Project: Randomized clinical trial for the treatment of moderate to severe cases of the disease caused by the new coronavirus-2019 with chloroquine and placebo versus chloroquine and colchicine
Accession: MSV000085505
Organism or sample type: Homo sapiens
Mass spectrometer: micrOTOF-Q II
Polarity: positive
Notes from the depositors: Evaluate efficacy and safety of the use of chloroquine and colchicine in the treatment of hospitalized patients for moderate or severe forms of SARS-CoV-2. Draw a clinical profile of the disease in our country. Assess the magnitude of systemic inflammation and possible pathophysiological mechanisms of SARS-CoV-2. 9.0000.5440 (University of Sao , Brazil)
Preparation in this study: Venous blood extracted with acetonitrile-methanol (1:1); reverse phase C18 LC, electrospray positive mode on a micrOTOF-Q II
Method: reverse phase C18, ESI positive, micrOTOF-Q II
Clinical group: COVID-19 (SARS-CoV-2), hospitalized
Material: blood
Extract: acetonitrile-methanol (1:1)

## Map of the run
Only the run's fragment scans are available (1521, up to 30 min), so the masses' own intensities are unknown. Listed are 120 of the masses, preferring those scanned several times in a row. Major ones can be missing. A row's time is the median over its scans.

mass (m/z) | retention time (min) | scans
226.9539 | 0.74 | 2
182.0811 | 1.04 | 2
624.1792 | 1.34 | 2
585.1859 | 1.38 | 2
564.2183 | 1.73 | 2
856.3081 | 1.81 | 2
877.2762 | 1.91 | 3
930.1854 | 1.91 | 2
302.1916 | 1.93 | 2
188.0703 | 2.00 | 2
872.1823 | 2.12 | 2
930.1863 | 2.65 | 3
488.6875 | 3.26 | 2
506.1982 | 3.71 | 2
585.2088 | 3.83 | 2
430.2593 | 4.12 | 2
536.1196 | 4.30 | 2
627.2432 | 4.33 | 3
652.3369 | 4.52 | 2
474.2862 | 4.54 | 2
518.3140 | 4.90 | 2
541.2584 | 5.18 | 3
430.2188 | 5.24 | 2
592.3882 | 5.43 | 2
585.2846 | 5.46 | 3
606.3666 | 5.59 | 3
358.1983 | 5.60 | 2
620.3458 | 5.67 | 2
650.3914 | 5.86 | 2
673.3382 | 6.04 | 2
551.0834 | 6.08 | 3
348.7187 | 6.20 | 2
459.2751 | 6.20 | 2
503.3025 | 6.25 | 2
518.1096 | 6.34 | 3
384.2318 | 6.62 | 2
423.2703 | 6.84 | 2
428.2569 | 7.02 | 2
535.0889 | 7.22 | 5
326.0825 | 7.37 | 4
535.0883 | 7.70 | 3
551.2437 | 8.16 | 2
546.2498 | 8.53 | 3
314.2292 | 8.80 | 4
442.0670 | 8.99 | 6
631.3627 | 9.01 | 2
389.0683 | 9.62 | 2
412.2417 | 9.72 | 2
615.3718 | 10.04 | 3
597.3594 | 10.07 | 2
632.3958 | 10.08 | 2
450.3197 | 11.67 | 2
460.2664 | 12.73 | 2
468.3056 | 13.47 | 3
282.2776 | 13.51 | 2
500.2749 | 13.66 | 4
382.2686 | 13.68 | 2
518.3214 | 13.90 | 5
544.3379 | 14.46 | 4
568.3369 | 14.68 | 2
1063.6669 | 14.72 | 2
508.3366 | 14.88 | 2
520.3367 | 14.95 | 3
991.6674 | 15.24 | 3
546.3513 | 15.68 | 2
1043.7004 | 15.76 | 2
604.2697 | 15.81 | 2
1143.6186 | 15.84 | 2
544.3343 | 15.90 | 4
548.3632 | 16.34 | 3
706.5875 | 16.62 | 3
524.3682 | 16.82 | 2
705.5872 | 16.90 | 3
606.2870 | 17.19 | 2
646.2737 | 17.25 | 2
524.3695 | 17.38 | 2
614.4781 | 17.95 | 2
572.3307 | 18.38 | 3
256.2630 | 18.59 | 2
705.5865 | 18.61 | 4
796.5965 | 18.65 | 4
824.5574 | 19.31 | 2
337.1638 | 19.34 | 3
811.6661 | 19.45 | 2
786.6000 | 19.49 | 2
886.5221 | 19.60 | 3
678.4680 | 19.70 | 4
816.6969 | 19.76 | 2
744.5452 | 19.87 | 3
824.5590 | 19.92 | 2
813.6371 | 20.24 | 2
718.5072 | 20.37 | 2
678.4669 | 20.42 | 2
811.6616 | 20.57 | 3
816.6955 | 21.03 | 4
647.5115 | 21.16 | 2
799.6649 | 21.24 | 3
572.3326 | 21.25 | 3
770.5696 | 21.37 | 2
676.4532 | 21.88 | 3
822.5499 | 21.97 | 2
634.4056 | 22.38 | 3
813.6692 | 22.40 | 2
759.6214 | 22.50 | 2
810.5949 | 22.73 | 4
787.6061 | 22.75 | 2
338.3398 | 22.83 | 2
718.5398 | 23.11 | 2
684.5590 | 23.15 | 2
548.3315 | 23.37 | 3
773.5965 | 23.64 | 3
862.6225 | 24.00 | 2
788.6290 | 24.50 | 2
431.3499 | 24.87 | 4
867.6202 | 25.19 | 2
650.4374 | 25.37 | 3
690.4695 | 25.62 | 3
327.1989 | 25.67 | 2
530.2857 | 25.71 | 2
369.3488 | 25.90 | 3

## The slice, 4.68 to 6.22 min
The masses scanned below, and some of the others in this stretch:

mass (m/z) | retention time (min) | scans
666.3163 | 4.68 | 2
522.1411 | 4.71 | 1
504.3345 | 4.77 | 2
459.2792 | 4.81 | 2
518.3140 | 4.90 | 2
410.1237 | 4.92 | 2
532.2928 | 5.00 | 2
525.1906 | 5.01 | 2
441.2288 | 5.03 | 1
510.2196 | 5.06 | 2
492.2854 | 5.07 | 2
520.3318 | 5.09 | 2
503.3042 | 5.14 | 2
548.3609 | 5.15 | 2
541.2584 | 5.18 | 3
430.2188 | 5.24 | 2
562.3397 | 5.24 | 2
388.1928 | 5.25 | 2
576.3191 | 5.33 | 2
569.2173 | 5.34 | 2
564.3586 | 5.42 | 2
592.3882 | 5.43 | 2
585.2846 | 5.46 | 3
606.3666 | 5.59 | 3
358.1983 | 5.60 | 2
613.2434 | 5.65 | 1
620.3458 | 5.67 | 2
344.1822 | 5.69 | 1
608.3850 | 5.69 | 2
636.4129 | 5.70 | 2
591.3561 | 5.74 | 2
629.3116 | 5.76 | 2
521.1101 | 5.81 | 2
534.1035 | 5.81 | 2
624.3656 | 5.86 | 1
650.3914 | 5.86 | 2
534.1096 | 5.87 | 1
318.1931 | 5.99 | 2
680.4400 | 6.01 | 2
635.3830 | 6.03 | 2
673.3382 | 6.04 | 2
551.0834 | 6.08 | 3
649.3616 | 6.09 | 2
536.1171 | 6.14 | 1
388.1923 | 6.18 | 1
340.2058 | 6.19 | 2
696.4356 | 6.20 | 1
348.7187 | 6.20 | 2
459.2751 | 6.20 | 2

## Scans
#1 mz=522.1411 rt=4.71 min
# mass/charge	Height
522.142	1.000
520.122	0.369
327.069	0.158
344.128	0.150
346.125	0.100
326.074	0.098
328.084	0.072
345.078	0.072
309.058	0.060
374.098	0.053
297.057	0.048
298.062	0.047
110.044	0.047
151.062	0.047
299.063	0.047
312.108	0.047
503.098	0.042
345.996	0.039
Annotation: Ranked ion formulas (unconfirmed): C24H28NO10S+, score 0.23.

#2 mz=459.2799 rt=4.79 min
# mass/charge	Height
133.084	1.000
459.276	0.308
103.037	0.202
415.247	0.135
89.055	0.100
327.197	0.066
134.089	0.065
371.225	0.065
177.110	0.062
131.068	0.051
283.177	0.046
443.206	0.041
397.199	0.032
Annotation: The ion is C20H43O11+. Class: Organooxygen compounds.
Peak formulas, by exact mass: 103.037: C4H7O3+; 131.068: C6H11O3+; 133.084: C6H13O3+; 177.110: C8H17O4+; 283.177: C12H27O7+; 327.197: C14H31O8+; 371.225: C16H35O9+; 459.276: C20H43O11+ precursor

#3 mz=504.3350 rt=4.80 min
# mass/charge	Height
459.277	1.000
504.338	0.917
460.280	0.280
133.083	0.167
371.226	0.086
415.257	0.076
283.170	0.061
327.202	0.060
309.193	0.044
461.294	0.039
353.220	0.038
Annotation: Tentative composition C22H50NO11+. This spectrum alone may not be enough to confirm it.
Peak formulas, by exact mass: 327.202: C14H31O8+; 371.226: C16H35O9+; 459.277: C20H43O11+; 504.338: C22H50NO11+ precursor
Candidates for C22H46O11 [M+NH4]+, with the chance of each: CCOCCOCCOCCOCCOCCOCCOCCOCCOCCOCCO (0.06); OCCOCCOCCOCCOCCCCOCCOCCOCCOCCOCCO (0.04); not listed (0.90)

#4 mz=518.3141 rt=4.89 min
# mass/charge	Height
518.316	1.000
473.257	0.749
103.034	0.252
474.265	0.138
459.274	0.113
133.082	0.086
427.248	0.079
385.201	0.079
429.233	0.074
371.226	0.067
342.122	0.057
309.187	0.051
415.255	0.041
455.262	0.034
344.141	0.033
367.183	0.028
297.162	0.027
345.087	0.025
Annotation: Neutral losses: C2H7N to 473.257, C3H9NO2 to 427.248.

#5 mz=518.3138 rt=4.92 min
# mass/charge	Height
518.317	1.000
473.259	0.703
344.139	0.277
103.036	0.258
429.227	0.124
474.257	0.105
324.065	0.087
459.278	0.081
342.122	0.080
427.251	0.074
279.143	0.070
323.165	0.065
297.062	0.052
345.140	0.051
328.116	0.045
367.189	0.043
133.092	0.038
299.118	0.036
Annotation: Neutral losses: C2H7N to 473.259, C3H9NO2 to 427.251.

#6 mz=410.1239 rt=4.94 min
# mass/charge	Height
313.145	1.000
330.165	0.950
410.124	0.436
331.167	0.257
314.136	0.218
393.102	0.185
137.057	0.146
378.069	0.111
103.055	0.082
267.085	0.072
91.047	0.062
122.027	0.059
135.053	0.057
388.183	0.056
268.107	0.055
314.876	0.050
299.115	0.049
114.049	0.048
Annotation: Neutral losses: SO3 to 330.165. Fragments with one fitting formula: 103.055 C8H7+.

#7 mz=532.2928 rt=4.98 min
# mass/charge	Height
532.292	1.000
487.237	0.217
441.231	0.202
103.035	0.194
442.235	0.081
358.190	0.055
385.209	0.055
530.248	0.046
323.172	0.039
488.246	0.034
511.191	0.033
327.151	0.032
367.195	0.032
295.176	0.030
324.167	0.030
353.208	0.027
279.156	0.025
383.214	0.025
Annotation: Neutral losses: C2H7N to 487.237, C3H9NO2 to 441.231.

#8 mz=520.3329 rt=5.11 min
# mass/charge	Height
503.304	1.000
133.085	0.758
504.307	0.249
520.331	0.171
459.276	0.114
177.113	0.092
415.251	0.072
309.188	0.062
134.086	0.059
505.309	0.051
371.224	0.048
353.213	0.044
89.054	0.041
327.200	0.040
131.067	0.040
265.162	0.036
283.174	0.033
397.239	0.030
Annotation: [M+NH4]+ of C22H46O12, probably undecaethylene glycol, OCCOCCOCCOCCOCCOCCOCCOCCOCCOCCOCCO.
Peak formulas, by exact mass: 133.085: C6H13O3+ from *CCOCCOCCO; 177.113: C8H17O4+ from *CCOCCOCCOCCO; 371.224: C16H35O9+ from *OCCOCCOCCOCCOCCOCCOCCOCCO; 415.251: C18H39O10+ from *OCCOCCOCCOCCOCCOCCOCCOCCOCCO; 459.276: C20H43O11+ from *OCCOCCOCCOCCOCCOCCOCCOCCOCCOCCO; 503.304: C22H47O12+; 520.331: C22H50NO12+ precursor
Candidates for C22H46O12 [M+NH4]+, with the chance of each: undecaethylene glycol, OCCOCCOCCOCCOCCOCCOCCOCCOCCOCCOCCO (0.84); not listed (0.16)

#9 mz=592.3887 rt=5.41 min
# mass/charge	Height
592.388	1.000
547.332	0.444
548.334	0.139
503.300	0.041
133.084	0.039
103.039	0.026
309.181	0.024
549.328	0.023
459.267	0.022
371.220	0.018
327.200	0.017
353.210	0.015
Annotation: Neutral losses: C2H7N to 547.332. Fragments with one fitting formula: 103.039 C4H7O3+.

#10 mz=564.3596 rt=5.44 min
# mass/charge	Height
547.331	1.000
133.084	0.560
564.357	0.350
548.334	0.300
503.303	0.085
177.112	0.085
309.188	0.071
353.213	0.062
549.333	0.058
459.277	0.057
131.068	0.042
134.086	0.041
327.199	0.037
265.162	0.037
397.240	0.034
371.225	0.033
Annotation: [M+NH4]+ of C24H50O13, probably dodecaethylene glycol, OCCOCCOCCOCCOCCOCCOCCOCCOCCOCCOCCOCCO. Class: Organooxygen compounds.
Peak formulas, by exact mass: 131.068: C6H11O3+; 133.084: C6H13O3+ from *CCOCCOCCO; 177.112: C8H17O4+ from *CCOCCOCCOCCO; 309.188: C14H29O7+ from *CCOCCOCCOCCOCCOCCOCCO; 459.277: C20H43O11+ from *OCCOCCOCCOCCOCCOCCOCCOCCOCCOCCO; 503.303: C22H47O12+ from *OCCOCCOCCOCCOCCOCCOCCOCCOCCOCCOCCO; 547.331: C24H51O13+; 564.357: C24H54NO13+ precursor
Candidates for C24H50O13 [M+NH4]+, with the chance of each: dodecaethylene glycol, OCCOCCOCCOCCOCCOCCOCCOCCOCCOCCOCCOCCO (0.81); not listed (0.19)

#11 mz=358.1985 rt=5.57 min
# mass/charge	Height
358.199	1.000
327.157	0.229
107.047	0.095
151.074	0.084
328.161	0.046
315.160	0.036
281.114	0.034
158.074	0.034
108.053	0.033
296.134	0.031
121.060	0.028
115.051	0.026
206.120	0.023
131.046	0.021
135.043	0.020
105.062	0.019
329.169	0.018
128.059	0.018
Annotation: Tentative composition C21H28NO4+.
Peak formulas, by exact mass: 107.047: C7H7O+; 135.043: C8H7O2+; 151.074: C9H11O2+; 281.114: C18H17O3+; 315.160: C19H23O4+; 327.157: C20H23O4+; 358.199: C21H28NO4+ precursor

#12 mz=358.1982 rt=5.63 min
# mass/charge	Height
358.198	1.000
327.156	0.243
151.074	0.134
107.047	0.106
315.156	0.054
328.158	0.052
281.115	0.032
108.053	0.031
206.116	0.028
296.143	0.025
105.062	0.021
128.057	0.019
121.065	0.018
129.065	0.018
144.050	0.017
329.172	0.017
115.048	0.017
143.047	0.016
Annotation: Tentative composition C21H28NO4+.
Peak formulas, by exact mass: 121.065: C8H9O+; 143.047: C10H7O+; 151.074: C9H11O2+; 206.116: C12H16NO2+; 281.115: C18H17O3+; 315.156: C19H23O4+; 327.156: C20H23O4+; 329.172: C20H25O4+; 358.198: C21H28NO4+ precursor

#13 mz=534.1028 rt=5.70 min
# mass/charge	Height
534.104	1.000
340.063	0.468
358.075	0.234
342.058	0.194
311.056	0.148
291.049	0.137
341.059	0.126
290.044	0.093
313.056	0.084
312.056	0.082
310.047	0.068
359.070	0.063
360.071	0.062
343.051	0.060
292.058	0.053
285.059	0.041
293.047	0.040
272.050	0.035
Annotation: Neutral losses: C6H8O6 to 358.075. Ranked ion formulas (unconfirmed): C27H20NO11+, score 0.11.

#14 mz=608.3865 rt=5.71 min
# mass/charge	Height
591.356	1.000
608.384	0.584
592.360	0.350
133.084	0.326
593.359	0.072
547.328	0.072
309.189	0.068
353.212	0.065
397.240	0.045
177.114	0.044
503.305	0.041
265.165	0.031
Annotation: [M+NH4]+ of C26H54O14, probably HO-PEG13-OH, OCCOCCOCCOCCOCCOCCOCCOCCOCCOCCOCCOCCOCCO.
Peak formulas, by exact mass: 309.189: C14H29O7+ from *CCOCCOCCOCCOCCOCCOCCO; 503.305: C22H47O12+ from *OCCOCCOCCOCCOCCOCCOCCOCCOCCOCCOCCO; 547.328: C24H51O13+ from *OCCOCCOCCOCCOCCOCCOCCOCCOCCOCCOCCOCCO; 591.356: C26H55O14+; 608.384: C26H58NO14+ precursor
Candidates for C26H54O14 [M+NH4]+, with the chance of each: HO-PEG13-OH, OCCOCCOCCOCCOCCOCCOCCOCCOCCOCCOCCOCCOCCO (0.75); not listed (0.25)

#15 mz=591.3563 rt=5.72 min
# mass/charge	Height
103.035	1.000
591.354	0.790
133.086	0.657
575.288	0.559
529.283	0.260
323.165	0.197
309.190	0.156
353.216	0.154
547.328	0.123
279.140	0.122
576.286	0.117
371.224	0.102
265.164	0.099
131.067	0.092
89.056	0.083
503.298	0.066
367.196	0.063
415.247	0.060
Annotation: Comes out with scan 14, and the two masses fit one molecule, C26H54O14, as [M+NH4]+ there and [M+H]+ here. That would make the ion C26H55O14+.
Peak formulas, by exact mass: 133.086: C6H13O3+; 265.164: C12H25O6+; 279.140: C12H23O7+; 309.190: C14H29O7+; 323.165: C21H23O3+; 353.216: C16H33O8+; 371.224: C16H35O9+; 529.283: C23H45O13+; 547.328: C24H51O13+; 591.354: C26H55O14+ precursor

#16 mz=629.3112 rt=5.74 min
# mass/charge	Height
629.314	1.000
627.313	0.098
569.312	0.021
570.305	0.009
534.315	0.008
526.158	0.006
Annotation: Elutes with scan 14, and the two masses fit one molecule, C26H54O14, as [M+NH4]+ there and [M+K]+ here. That would make the ion C26H54KO14+.

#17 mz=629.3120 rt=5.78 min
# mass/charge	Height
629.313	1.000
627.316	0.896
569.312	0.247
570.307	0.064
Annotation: Comes out with scan 14, and together they fit one molecule, C26H54O14, as [M+NH4]+ there and [M+K]+ here. So this ion is probably C26H54KO14+.

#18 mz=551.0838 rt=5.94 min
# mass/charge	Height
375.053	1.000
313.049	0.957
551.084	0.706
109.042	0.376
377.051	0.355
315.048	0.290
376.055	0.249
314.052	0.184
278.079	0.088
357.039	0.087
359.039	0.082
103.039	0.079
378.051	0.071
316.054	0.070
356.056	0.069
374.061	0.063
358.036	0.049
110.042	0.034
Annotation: Neutral losses: C6H8O6 to 375.053. Fragments with one fitting formula: 103.039 C4H7O3+.

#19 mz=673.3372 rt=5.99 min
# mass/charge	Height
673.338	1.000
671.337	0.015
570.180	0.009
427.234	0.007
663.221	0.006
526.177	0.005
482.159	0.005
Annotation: The ion is C28H58KO15+. This ion alone may not settle the call.

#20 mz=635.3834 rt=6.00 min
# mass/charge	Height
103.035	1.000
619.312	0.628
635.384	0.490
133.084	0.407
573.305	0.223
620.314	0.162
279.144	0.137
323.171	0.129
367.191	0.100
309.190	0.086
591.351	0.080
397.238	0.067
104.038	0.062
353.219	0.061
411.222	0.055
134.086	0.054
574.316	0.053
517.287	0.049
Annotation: Tentative composition C28H59O15+. This ion alone may not settle the call. Much of the strong signal is not assigned to this ion.

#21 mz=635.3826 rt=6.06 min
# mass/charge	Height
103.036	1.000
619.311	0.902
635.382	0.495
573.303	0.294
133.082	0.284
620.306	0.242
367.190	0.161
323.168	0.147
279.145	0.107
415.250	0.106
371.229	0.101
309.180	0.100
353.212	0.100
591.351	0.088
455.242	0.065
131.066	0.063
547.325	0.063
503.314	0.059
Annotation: Tentative composition C28H59O15+. This ion alone may not settle the call. Much of the strong signal is not assigned to this ion.

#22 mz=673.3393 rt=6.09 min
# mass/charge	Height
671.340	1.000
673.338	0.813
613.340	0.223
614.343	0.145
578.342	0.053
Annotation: Tentative composition C28H58KO15+. This ion alone may not settle the call.

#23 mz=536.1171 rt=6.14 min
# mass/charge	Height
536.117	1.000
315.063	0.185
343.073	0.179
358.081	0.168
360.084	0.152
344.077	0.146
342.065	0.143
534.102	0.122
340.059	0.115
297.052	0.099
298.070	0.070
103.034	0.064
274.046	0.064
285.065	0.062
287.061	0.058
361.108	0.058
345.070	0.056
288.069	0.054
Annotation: Neutral losses: C6H8O6 to 360.084. Ranked ion formulas (unconfirmed): C27H22NO11+, score 0.15.

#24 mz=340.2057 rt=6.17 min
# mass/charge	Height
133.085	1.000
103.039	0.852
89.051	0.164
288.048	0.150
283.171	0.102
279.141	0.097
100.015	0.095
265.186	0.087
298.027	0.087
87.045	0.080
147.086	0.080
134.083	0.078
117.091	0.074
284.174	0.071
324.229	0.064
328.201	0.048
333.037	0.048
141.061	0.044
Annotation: Fragments with one fitting formula: 103.039 C4H7O3+, 87.045 C4H7O2+.

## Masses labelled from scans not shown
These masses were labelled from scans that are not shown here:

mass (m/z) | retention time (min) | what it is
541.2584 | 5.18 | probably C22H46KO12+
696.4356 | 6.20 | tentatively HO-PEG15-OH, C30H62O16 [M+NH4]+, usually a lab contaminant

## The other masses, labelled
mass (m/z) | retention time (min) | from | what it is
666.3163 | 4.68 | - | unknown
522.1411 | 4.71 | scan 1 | unknown
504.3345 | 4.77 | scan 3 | tentatively C22H50NO11+, in a PEG-type series, so probably a contaminant
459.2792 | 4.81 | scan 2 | C20H43O11+
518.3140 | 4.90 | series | likely a PEG-type polymer or detergent, one of a series with steps of C2H4O
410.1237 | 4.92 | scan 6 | unknown
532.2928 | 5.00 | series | likely a PEG-type polymer or detergent, one of a series with steps of C2H4O
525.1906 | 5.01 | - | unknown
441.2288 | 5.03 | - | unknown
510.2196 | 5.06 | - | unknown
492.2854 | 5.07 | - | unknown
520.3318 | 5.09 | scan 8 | likely undecaethylene glycol, C22H46O12 [M+NH4]+, usually a lab contaminant
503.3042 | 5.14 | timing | probably [M+H]+ of the molecule that gives 520.3318 (likely undecaethylene glycol), usually a lab contaminant
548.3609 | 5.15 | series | likely a PEG-type polymer or detergent, one of a series with steps of C2H4O
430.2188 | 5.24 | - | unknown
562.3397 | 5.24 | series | likely a PEG-type polymer or detergent, one of a series with steps of C2H4O
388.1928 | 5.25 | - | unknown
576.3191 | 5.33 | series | likely a PEG-type polymer or detergent, one of a series with steps of C2H4O
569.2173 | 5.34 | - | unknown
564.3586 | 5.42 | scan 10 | likely dodecaethylene glycol, C24H50O13 [M+NH4]+, usually a lab contaminant
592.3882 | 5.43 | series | likely a PEG-type polymer or detergent, one of a series with steps of C2H4O
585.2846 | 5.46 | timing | probably [M+K]+ of the molecule that gives 564.3586 (likely dodecaethylene glycol), usually a lab contaminant
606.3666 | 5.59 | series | likely a PEG-type polymer or detergent, one of a series with steps of C2H4O
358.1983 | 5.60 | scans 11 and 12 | tentatively C21H28NO4+
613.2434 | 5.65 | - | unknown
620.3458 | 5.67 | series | likely a PEG-type polymer or detergent, one of a series with steps of C2H4O
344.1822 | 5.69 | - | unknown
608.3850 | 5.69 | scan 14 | likely HO-PEG13-OH, C26H54O14 [M+NH4]+, usually a lab contaminant
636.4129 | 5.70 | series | likely a PEG-type polymer or detergent, one of a series with steps of C2H4O
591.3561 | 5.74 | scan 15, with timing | probably [M+H]+ of the molecule that gives 608.3850 (likely HO-PEG13-OH), usually a lab contaminant
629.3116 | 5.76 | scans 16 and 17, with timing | probably [M+K]+ of the molecule that gives 608.3850 (likely HO-PEG13-OH), usually a lab contaminant
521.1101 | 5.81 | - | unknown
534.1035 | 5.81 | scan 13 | unknown
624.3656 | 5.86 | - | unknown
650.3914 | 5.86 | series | likely a PEG-type polymer or detergent, one of a series with steps of C2H4O
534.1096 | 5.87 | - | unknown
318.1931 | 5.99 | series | likely a PEG-type polymer or detergent, one of a series with steps of C2H4O
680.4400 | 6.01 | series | likely a PEG-type polymer or detergent, one of a series with steps of C2H4O
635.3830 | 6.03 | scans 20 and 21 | tentatively C28H59O15+ (the spectrum may be mixed), in a PEG-type series, so probably a contaminant
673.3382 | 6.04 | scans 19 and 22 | probably C28H58KO15+
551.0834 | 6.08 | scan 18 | unknown
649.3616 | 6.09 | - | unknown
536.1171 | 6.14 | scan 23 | unknown
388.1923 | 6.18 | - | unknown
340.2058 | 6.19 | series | likely a PEG-type polymer or detergent, one of a series with steps of C2H4O
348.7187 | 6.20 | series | likely a PEG-type polymer or detergent, one of a series with steps of C2H4O
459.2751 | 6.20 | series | likely a PEG-type polymer or detergent, one of a series with steps of C2H4O

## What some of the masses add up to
- At 5.09 min, 2 masses probably come from one molecule, likely undecaethylene glycol (C22H46O12), usually a lab contaminant: 520.3318 [M+NH4]+ and 503.3042 [M+H]+.
- At 5.42 min, 2 masses probably come from one molecule, likely dodecaethylene glycol (C24H50O13), usually a lab contaminant: 564.3586 [M+NH4]+ and 585.2846 [M+K]+.
- At 5.69 min, 3 masses probably come from one molecule, likely HO-PEG13-OH (C26H54O14), usually a lab contaminant: 608.3850 [M+NH4]+, 591.3561 [M+H]+ and 629.3116 [M+K]+.